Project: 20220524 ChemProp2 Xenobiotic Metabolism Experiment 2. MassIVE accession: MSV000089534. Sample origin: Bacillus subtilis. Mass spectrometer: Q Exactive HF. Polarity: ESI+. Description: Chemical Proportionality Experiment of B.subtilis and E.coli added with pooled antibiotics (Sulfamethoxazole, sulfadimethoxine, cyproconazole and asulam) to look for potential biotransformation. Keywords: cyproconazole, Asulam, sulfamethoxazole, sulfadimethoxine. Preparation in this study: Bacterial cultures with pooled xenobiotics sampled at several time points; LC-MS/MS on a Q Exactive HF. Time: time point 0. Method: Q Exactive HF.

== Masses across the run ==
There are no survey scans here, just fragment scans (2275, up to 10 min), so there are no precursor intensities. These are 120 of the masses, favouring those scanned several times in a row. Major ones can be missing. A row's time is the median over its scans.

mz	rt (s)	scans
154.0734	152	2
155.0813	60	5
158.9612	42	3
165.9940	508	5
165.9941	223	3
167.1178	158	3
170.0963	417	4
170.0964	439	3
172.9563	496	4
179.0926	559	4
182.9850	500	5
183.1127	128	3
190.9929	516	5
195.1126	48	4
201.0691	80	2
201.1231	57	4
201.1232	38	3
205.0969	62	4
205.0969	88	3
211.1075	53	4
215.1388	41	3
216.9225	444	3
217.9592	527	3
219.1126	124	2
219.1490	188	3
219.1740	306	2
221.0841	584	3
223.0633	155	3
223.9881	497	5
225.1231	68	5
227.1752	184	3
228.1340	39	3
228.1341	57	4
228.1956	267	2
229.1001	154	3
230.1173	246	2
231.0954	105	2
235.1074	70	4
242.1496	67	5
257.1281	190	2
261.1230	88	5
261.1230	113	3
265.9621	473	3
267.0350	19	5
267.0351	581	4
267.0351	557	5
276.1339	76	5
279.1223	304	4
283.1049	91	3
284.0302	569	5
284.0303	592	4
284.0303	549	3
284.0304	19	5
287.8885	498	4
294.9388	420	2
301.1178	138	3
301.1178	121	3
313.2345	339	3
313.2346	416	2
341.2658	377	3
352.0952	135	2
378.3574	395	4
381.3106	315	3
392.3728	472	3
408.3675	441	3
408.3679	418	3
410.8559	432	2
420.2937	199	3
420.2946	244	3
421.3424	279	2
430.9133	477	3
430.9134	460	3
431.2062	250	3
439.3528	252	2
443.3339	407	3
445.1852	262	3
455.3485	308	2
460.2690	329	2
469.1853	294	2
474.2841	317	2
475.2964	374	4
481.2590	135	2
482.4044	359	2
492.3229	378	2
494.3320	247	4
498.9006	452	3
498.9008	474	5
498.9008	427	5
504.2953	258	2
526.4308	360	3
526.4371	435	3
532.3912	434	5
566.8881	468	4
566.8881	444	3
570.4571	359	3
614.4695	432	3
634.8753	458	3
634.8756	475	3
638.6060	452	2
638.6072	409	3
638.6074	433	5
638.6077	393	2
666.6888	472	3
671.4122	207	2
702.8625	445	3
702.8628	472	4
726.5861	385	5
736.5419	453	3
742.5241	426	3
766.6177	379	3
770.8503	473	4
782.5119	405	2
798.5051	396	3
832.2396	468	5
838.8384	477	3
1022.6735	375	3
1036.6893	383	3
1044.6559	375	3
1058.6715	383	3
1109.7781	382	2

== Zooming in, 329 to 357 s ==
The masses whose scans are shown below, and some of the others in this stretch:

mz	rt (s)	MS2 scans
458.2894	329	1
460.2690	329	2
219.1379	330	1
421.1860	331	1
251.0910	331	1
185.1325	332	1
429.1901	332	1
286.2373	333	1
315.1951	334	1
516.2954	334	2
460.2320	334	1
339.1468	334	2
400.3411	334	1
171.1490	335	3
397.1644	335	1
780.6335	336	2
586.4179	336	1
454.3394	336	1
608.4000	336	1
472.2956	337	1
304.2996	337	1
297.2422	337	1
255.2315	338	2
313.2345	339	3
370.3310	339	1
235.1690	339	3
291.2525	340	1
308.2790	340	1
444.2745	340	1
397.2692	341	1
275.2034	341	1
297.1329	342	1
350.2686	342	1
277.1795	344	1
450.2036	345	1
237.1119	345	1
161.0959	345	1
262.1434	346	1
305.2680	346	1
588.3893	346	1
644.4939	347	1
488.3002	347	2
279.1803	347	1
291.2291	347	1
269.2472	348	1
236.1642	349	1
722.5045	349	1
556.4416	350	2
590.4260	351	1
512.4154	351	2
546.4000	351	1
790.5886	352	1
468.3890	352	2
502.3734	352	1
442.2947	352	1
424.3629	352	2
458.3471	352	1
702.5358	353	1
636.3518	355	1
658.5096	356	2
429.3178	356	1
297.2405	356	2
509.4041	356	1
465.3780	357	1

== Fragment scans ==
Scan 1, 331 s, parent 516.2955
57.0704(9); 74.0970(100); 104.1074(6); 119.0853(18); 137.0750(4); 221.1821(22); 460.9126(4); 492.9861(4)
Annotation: Small ions: 119.0853 C9H11+, 104.1074 C5H14NO+.

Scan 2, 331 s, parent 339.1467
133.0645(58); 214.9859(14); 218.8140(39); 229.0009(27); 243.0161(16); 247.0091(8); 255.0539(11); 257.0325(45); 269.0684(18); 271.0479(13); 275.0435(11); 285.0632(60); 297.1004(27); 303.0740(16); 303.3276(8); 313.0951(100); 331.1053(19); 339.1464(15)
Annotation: Mass differences fit C3H6 to 297.1004. Small ions: 133.0645 C9H9O+.

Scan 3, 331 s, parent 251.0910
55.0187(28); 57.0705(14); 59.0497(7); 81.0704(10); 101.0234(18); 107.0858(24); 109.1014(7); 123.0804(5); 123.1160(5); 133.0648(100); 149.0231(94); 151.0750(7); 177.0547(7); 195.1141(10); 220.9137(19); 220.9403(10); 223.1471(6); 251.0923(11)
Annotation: Ion C13H15O5+, likely [M+H]+ of C13H14O5; structure open.
Peak formulas, by exact mass:
  55.0187 C3H3O+
  57.0705 C4H9+
  59.0497 C3H7O+
  81.0704 C6H9+
  101.0234 C4H5O3+
  107.0858 C8H11+
  123.0804 C8H11O+
  133.0648 C9H9O+
  149.0231 C8H5O3+
  151.0750 C9H11O2+
  177.0547 C10H9O3+
  251.0923 precursor

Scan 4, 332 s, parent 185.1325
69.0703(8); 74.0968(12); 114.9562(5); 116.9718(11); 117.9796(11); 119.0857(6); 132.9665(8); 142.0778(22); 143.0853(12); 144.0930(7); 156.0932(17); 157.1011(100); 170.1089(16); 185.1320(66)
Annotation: Best ion formula, uncertain: C14H17+.
Peak formulas, by exact mass:
  69.0703 C5H9+
  119.0857 C9H11+
  142.0778 C11H10+•
  143.0853 C11H11+
  156.0932 C12H12+•
  157.1011 C12H13+
  170.1089 C13H14+•
  185.1320 precursor

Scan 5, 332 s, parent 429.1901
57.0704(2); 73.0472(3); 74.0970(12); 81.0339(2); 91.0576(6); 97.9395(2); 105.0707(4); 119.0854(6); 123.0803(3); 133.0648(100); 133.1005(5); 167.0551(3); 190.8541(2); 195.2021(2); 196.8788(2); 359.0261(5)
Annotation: Best ion formula, uncertain: C24H29O7+.
Peak formulas, by exact mass:
  105.0707 C8H9+
  119.0854 C9H11+
  133.0648 C9H9O+
  133.1005 C10H13+

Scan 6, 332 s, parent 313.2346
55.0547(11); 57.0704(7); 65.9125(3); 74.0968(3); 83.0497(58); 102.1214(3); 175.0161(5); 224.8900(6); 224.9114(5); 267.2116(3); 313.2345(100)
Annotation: Tentatively 2-[2-(2-decoxyethoxy)ethoxy]ethanol, CCCCCCCCCCOCCOCCOCCO or a related isomer (C16H34O4, [M+Na]+). Another ion of the same compound would help confirm this.
Peak formulas, by exact mass:
  55.0547 C4H7+
  57.0704 C4H9+
  83.0497 C5H7O+
  313.2345 precursor

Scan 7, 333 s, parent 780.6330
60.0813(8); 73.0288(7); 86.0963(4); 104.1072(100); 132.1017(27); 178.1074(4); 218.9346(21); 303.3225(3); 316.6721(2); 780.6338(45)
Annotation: Ion C46H86NO8+, likely [M]+ of C46H86NO8; structure open. Likely class: Glycerolipids.
Peak formulas, by exact mass:
  60.0813 C3H10N+
  73.0288 C3H5O2+
  86.0963 C5H12N+
  104.1072 C5H14NO+
  132.1017 C6H14NO2+
  780.6338 precursor

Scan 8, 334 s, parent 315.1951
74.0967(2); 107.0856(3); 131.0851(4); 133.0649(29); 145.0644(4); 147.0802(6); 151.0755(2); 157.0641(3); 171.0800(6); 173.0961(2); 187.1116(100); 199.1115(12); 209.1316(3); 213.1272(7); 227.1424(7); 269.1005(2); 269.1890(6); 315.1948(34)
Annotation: Level 3: C20H26O3 | [M+H]+ | 1,4a-dimethyl-9-oxo-7-propan-2-yl-3,4,10,10a-tetrahydro-2H-phenanthrene-1-carboxylic acid or isomer | O=C1CC2C(C)(C(=O)O)CCCC2(C)c2ccc(C(C)C)cc21. Class: Prenol lipids.
Peak formulas, by exact mass:
  131.0851 C10H11+
  145.0644 C10H9O+
  147.0802 C10H11O+
  171.0800 C12H11O+
  173.0961 C12H13O+
  187.1116 C13H15O+
  199.1115 C14H15O+
  209.1316 C16H17+
  213.1272 C15H17O+
  227.1424 C16H19O+
  315.1948 precursor

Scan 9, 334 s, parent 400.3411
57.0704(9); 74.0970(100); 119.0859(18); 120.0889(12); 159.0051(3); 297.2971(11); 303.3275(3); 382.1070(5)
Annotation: The ion is C23H46NO4+.
Peak formulas, by exact mass:
  57.0704 C4H9+
  74.0970 C4H12N+
  119.0859 C9H11+

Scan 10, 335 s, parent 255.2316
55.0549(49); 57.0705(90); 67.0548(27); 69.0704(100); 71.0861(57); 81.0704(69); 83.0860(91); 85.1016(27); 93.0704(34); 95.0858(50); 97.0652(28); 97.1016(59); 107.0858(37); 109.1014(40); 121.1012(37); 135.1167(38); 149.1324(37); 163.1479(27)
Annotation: The ion is C16H31O2+. Likely class: Fatty Acyls.
Peak formulas, by exact mass:
  55.0549 C4H7+
  57.0705 C4H9+
  67.0548 C5H7+
  69.0704 C5H9+
  71.0861 C5H11+
  81.0704 C6H9+
  83.0860 C6H11+
  85.1016 C6H13+
  93.0704 C7H9+
  95.0858 C7H11+
  97.0652 C6H9O+
  97.1016 C7H13+
  107.0858 C8H11+
  109.1014 C8H13+
  121.1012 C9H13+
  135.1167 C10H15+

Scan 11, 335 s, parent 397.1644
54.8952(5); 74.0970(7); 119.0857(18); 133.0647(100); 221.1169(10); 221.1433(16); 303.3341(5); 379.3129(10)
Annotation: Best ion formula, uncertain: C23H25O6+.
Peak formulas, by exact mass:
  119.0857 C9H11+
  133.0647 C9H9O+
  221.1169 C13H17O3+

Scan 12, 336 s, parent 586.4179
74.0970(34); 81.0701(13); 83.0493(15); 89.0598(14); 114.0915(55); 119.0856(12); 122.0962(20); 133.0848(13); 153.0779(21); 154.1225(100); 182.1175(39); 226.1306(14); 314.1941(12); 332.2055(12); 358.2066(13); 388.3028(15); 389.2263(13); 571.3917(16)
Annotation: Small ions: 154.1225 C9H16NO+, 122.0962 C8H12N+, 119.0856 C9H11+, 114.0915 C6H12NO+, 89.0598 C4H9O2+, 83.0493 C5H7O+, 81.0701 C6H9+.

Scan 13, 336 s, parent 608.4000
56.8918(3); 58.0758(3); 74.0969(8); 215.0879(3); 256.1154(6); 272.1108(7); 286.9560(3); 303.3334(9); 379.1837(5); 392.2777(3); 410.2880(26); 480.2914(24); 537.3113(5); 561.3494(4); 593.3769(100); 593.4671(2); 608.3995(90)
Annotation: Candidate ion formulas, none certain: C30H58NO11+ 0.15. Small ions: 74.0969 C4H12N+.

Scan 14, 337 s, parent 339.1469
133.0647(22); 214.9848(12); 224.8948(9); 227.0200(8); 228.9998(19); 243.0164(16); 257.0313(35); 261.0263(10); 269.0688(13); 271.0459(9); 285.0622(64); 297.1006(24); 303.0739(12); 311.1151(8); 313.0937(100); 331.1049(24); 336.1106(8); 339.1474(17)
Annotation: Mass differences fit C3H6 to 297.1006.

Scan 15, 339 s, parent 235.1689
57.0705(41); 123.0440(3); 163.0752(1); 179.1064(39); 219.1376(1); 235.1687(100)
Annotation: [M+H]+ of C15H22O2, probably 3,5-Ditert-butyl-4-hydroxybenzaldehyde, CC(C)(C)c1cc(C=O)cc(C(C)(C)C)c1O.
Structure candidates for C15H22O2 [M+H]+, most likely first:
  3,5-Ditert-butyl-4-hydroxybenzaldehyde, CC(C)(C)c1cc(C=O)cc(C(C)(C)C)c1O, p=0.88
  3,5-Di-tert-butylsalicylaldehyde, CC(C)(C)c1cc(C=O)c(O)c(C(C)(C)C)c1, p=0.06
  something else, p=0.06
Peak formulas, by exact mass:
  57.0705 C4H9+ from *C(C)(C)C
  123.0440 C7H7O2+
  179.1064 C11H15O2+ from *c1cc(C=O)cc(C(C)(C)C)c1O
  235.1687 precursor

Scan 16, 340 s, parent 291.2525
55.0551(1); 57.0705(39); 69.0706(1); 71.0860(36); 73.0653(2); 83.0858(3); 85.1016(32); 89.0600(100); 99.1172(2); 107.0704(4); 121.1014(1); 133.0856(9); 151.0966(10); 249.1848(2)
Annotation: Comes out with scan 6, and together they fit one molecule, C16H34O4, as [M+Na]+ there and [M+H]+ here. Tentatively 2-[2-(2-decoxyethoxy)ethoxy]ethanol, CCCCCCCCCCOCCOCCOCCO or a related isomer (C16H34O4, [M+H]+). Likely class: Organooxygen compounds.
Peak formulas, by exact mass:
  57.0705 C4H9+
  71.0860 C5H11+
  85.1016 C6H13+
  107.0704 C4H11O3+
  151.0966 C6H15O4+

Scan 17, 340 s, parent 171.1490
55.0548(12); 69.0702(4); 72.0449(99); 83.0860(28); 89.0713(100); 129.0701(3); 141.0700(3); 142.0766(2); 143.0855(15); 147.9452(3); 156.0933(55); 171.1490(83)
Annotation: Tentatively 3-Cyclohexyl-1,1-dimethylurea, CN(C)C(=O)NC1CCCCC1 (C9H18N2O, [M+H]+).
Structure candidates for C9H18N2O [M+H]+, most likely first:
  3-Cyclohexyl-1,1-dimethylurea, CN(C)C(=O)NC1CCCCC1, p=0.54
  something else, p=0.46
Peak formulas, by exact mass:
  55.0548 C4H7+
  72.0449 C3H6NO+
  83.0860 C6H11+
  89.0713 C3H9N2O+
  171.1490 precursor

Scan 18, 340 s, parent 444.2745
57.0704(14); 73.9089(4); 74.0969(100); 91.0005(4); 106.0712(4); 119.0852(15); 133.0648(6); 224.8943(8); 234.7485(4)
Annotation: Small ions: 119.0852 C9H11+, 57.0704 C4H9+.

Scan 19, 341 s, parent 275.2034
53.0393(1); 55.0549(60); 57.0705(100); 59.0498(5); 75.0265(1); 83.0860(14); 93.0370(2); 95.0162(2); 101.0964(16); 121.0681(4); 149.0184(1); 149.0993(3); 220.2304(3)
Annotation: Small ions: 101.0964 C6H13O+, 83.0860 C6H11+.

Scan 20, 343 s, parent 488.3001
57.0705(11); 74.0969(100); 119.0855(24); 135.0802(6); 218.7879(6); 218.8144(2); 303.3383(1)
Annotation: Candidate ion formulas, none certain: C28H42NO6+ 0.76. Under C28H42NO6+: peaks explained: 135.0802 C9H11O+, 119.0855 C9H11+, 57.0705 C4H9+.

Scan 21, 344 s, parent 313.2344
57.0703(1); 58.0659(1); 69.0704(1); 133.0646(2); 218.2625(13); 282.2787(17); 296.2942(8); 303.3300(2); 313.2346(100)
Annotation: The ion is C16H34NaO4+. Another ion of the same compound would help confirm this.

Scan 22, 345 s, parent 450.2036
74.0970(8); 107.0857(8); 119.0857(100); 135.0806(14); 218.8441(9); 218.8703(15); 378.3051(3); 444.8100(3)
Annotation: Candidate ion formulas, none certain: C23H33NO6P+ 0.19. Small ions: 135.0806 C9H11O+, 119.0857 C9H11+, 107.0857 C8H11+.

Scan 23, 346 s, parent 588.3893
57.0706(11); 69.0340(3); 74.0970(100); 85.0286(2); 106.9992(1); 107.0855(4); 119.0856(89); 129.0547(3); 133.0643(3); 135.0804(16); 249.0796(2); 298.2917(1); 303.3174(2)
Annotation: Small ions: 135.0804 C9H11O+, 119.0856 C9H11+.

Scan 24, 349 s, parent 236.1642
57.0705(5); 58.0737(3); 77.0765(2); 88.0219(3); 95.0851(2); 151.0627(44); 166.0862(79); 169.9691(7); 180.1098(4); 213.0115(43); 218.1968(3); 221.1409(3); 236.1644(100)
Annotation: Tentatively Padimate A, CCCCCOC(=O)c1ccc(N(C)C)cc1 (C14H21NO2, [M+H]+). Likely class: Benzene and substituted derivatives.
Structure candidates for C14H21NO2 [M+H]+, most likely first:
  Padimate A, CCCCCOC(=O)c1ccc(N(C)C)cc1, p=0.74
  3-methylbutyl 3-(dimethylamino)benzoate, CC(C)CCOC(=O)c1cccc(N(C)C)c1, p=0.04
  something else, p=0.22
Peak formulas, by exact mass:
  57.0705 C4H9+
  151.0627 C8H9NO2+•
  166.0862 C9H12NO2+
  236.1644 precursor

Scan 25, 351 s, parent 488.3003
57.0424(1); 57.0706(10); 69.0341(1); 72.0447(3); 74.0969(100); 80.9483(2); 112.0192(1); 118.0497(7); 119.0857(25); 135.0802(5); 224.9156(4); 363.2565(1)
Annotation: Small ions: 135.0802 C9H11O+, 119.0857 C9H11+, 118.0497 C4H8NO3+.

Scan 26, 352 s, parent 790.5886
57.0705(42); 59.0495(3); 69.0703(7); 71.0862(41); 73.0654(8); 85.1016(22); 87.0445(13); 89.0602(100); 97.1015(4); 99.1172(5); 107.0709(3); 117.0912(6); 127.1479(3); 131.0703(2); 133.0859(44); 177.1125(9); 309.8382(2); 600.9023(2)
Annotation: Ion C39H84NO14+, likely [M+NH4]+ of C39H80O14; structure open. Likely class: Organooxygen compounds.
Structure candidates for C39H80O14 [M+NH4]+, most likely first:
  CCCCCCCCCCCCCOCCOCCOCCOCCOCCOCCOCCOCCOCCOCCOCCOCCOCCO, p=0.26
  CC(C)CCCCCCCCCCOCCOCCOCCOCCOCCOCCOCCOCCOCCOCCOCCOCCOCCO, p=0.05
  something else, p=0.69
Peak formulas, by exact mass:
  57.0705 C4H9+
  69.0703 C5H9+
  71.0862 C5H11+
  73.0654 C4H9O+
  85.1016 C6H13+
  87.0445 C4H7O2+
  89.0602 C4H9O2+
  97.1015 C7H13+
  99.1172 C7H15+
  117.0912 C6H13O2+
  133.0859 C6H13O3+
  177.1125 C8H17O4+

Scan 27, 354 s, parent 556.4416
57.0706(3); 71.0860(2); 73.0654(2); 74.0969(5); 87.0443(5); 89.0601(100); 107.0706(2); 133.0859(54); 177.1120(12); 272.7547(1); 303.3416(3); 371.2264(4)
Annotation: Likely Octaethylene glycol monododecyl ether, CCCCCCCCCCCCOCCOCCOCCOCCOCCOCCOCCOCCO or a close isomer (C28H58O9, [M+NH4]+).
Peak formulas, by exact mass:
  87.0443 C4H7O2+
  89.0601 C4H9O2+
  133.0859 C6H13O3+
  177.1120 C8H17O4+

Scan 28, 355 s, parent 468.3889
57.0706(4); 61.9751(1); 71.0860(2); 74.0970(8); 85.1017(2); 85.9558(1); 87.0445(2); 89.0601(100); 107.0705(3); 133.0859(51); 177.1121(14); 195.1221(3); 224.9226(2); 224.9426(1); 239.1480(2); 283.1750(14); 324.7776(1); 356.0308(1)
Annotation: Ion C24H54NO7+, likely [M+NH4]+ of C24H50O7; structure open. Likely class: Organooxygen compounds.
Structure candidates for C24H50O7 [M+NH4]+, most likely first:
  Hexaethylene glycol monododecyl ether, CCCCCCCCCCCCOCCOCCOCCOCCOCCOCCO, p=0.38
  CCCCCCCCCCC(C)OCCOCCOCCOCCOCCOCCO (in silico), p=0.05
  something else, p=0.57
Peak formulas, by exact mass:
  283.1750 C12H27O7+

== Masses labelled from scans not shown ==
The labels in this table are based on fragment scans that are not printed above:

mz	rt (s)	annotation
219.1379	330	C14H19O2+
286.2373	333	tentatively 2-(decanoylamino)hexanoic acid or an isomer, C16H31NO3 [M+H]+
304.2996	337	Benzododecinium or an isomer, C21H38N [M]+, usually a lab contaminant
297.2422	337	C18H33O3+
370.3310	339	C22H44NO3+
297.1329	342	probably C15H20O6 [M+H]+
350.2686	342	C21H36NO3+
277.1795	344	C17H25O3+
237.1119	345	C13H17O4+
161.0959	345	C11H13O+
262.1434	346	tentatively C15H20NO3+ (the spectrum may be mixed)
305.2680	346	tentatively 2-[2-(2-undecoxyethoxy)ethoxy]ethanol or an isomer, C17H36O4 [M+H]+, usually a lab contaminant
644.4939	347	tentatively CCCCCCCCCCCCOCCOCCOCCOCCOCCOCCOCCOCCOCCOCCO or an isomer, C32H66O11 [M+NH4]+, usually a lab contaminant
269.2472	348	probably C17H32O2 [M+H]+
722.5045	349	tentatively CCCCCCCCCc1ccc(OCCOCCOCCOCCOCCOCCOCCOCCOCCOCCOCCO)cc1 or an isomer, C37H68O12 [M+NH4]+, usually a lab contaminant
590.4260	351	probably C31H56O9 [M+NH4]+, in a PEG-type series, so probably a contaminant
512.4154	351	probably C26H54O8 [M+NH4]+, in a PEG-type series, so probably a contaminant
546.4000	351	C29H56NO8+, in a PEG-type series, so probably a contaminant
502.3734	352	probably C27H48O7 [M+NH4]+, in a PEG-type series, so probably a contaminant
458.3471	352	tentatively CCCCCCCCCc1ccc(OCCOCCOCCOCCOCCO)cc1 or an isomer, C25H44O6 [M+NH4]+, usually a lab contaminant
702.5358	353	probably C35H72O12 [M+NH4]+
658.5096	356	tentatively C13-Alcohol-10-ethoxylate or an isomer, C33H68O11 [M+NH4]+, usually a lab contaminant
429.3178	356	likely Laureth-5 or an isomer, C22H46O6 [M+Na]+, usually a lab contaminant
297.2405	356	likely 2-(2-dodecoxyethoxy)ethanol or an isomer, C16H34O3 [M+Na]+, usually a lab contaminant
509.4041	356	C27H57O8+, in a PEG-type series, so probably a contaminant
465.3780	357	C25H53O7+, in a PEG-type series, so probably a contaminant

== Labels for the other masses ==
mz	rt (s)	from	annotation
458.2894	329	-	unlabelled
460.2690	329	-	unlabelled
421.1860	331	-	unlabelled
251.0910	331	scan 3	probably C13H14O5 [M+H]+
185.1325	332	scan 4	tentatively C14H17+
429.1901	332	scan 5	tentatively C24H29O7+
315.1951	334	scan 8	tentatively 1,4a-dimethyl-9-oxo-7-propan-2-yl-3,4,10,10a-tetrahydro-2H-phenanthrene-1-carboxylic acid or an isomer, C20H26O3 [M+H]+
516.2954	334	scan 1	unlabelled
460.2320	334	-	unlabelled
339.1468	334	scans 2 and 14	unlabelled
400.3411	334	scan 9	C23H46NO4+
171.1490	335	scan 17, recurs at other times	tentatively 3-Cyclohexyl-1,1-dimethylurea, C9H18N2O [M+H]+ (perhaps background, or a peak's tail)
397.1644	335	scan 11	tentatively C23H25O6+
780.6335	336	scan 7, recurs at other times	probably C46H86NO8 [M]+ (perhaps background, or a peak's tail)
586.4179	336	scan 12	unlabelled
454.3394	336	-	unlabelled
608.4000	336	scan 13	unlabelled
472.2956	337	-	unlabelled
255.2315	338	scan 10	C16H31O2+
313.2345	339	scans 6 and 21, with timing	probably [M+Na]+ of the molecule that gives 291.2525 (tentatively 2-[2-(2-decoxyethoxy)ethoxy]ethanol or an isomer), usually a lab contaminant
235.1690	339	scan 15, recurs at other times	likely 3,5-Ditert-butyl-4-hydroxybenzaldehyde, C15H22O2 [M+H]+, usually a lab contaminant (perhaps background, or a peak's tail)
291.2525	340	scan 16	tentatively 2-[2-(2-decoxyethoxy)ethoxy]ethanol or an isomer, C16H34O4 [M+H]+, usually a lab contaminant
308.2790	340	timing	probably [M+NH4]+ of the molecule that gives 291.2525 (tentatively 2-[2-(2-decoxyethoxy)ethoxy]ethanol or an isomer), usually a lab contaminant
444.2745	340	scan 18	unlabelled
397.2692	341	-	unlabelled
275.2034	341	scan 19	unlabelled
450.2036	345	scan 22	unlabelled
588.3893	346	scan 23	unlabelled
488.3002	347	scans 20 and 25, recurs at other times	unlabelled (perhaps background, or a peak's tail)
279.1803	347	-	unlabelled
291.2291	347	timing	probably [M+Na]+ of the molecule that gives 269.2472 (C17H32O2)
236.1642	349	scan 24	tentatively Padimate A, C14H21NO2 [M+H]+
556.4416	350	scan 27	likely Octaethylene glycol monododecyl ether or an isomer, C28H58O9 [M+NH4]+, usually a lab contaminant
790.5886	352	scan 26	probably C39H80O14 [M+NH4]+
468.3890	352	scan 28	probably C24H50O7 [M+NH4]+, in a PEG-type series, so probably a contaminant
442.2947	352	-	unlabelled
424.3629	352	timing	probably [M+NH4]+ of the molecule that gives 429.3178 (likely Laureth-5 or an isomer), usually a lab contaminant
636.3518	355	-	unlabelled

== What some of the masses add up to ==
- At 340 s, 3 masses probably come from one molecule, tentatively 2-[2-(2-decoxyethoxy)ethoxy]ethanol or an isomer (C16H34O4), usually a lab contaminant: 291.2525 [M+H]+, 313.2345 [M+Na]+ and 308.2790 [M+NH4]+.
- At 348 s, 2 masses probably come from one molecule, C17H32O2: 269.2472 [M+H]+ and 291.2291 [M+Na]+.
- At 356 s, 2 masses probably come from one molecule, likely Laureth-5 or an isomer (C22H46O6), usually a lab contaminant: 429.3178 [M+Na]+ and 424.3629 [M+NH4]+.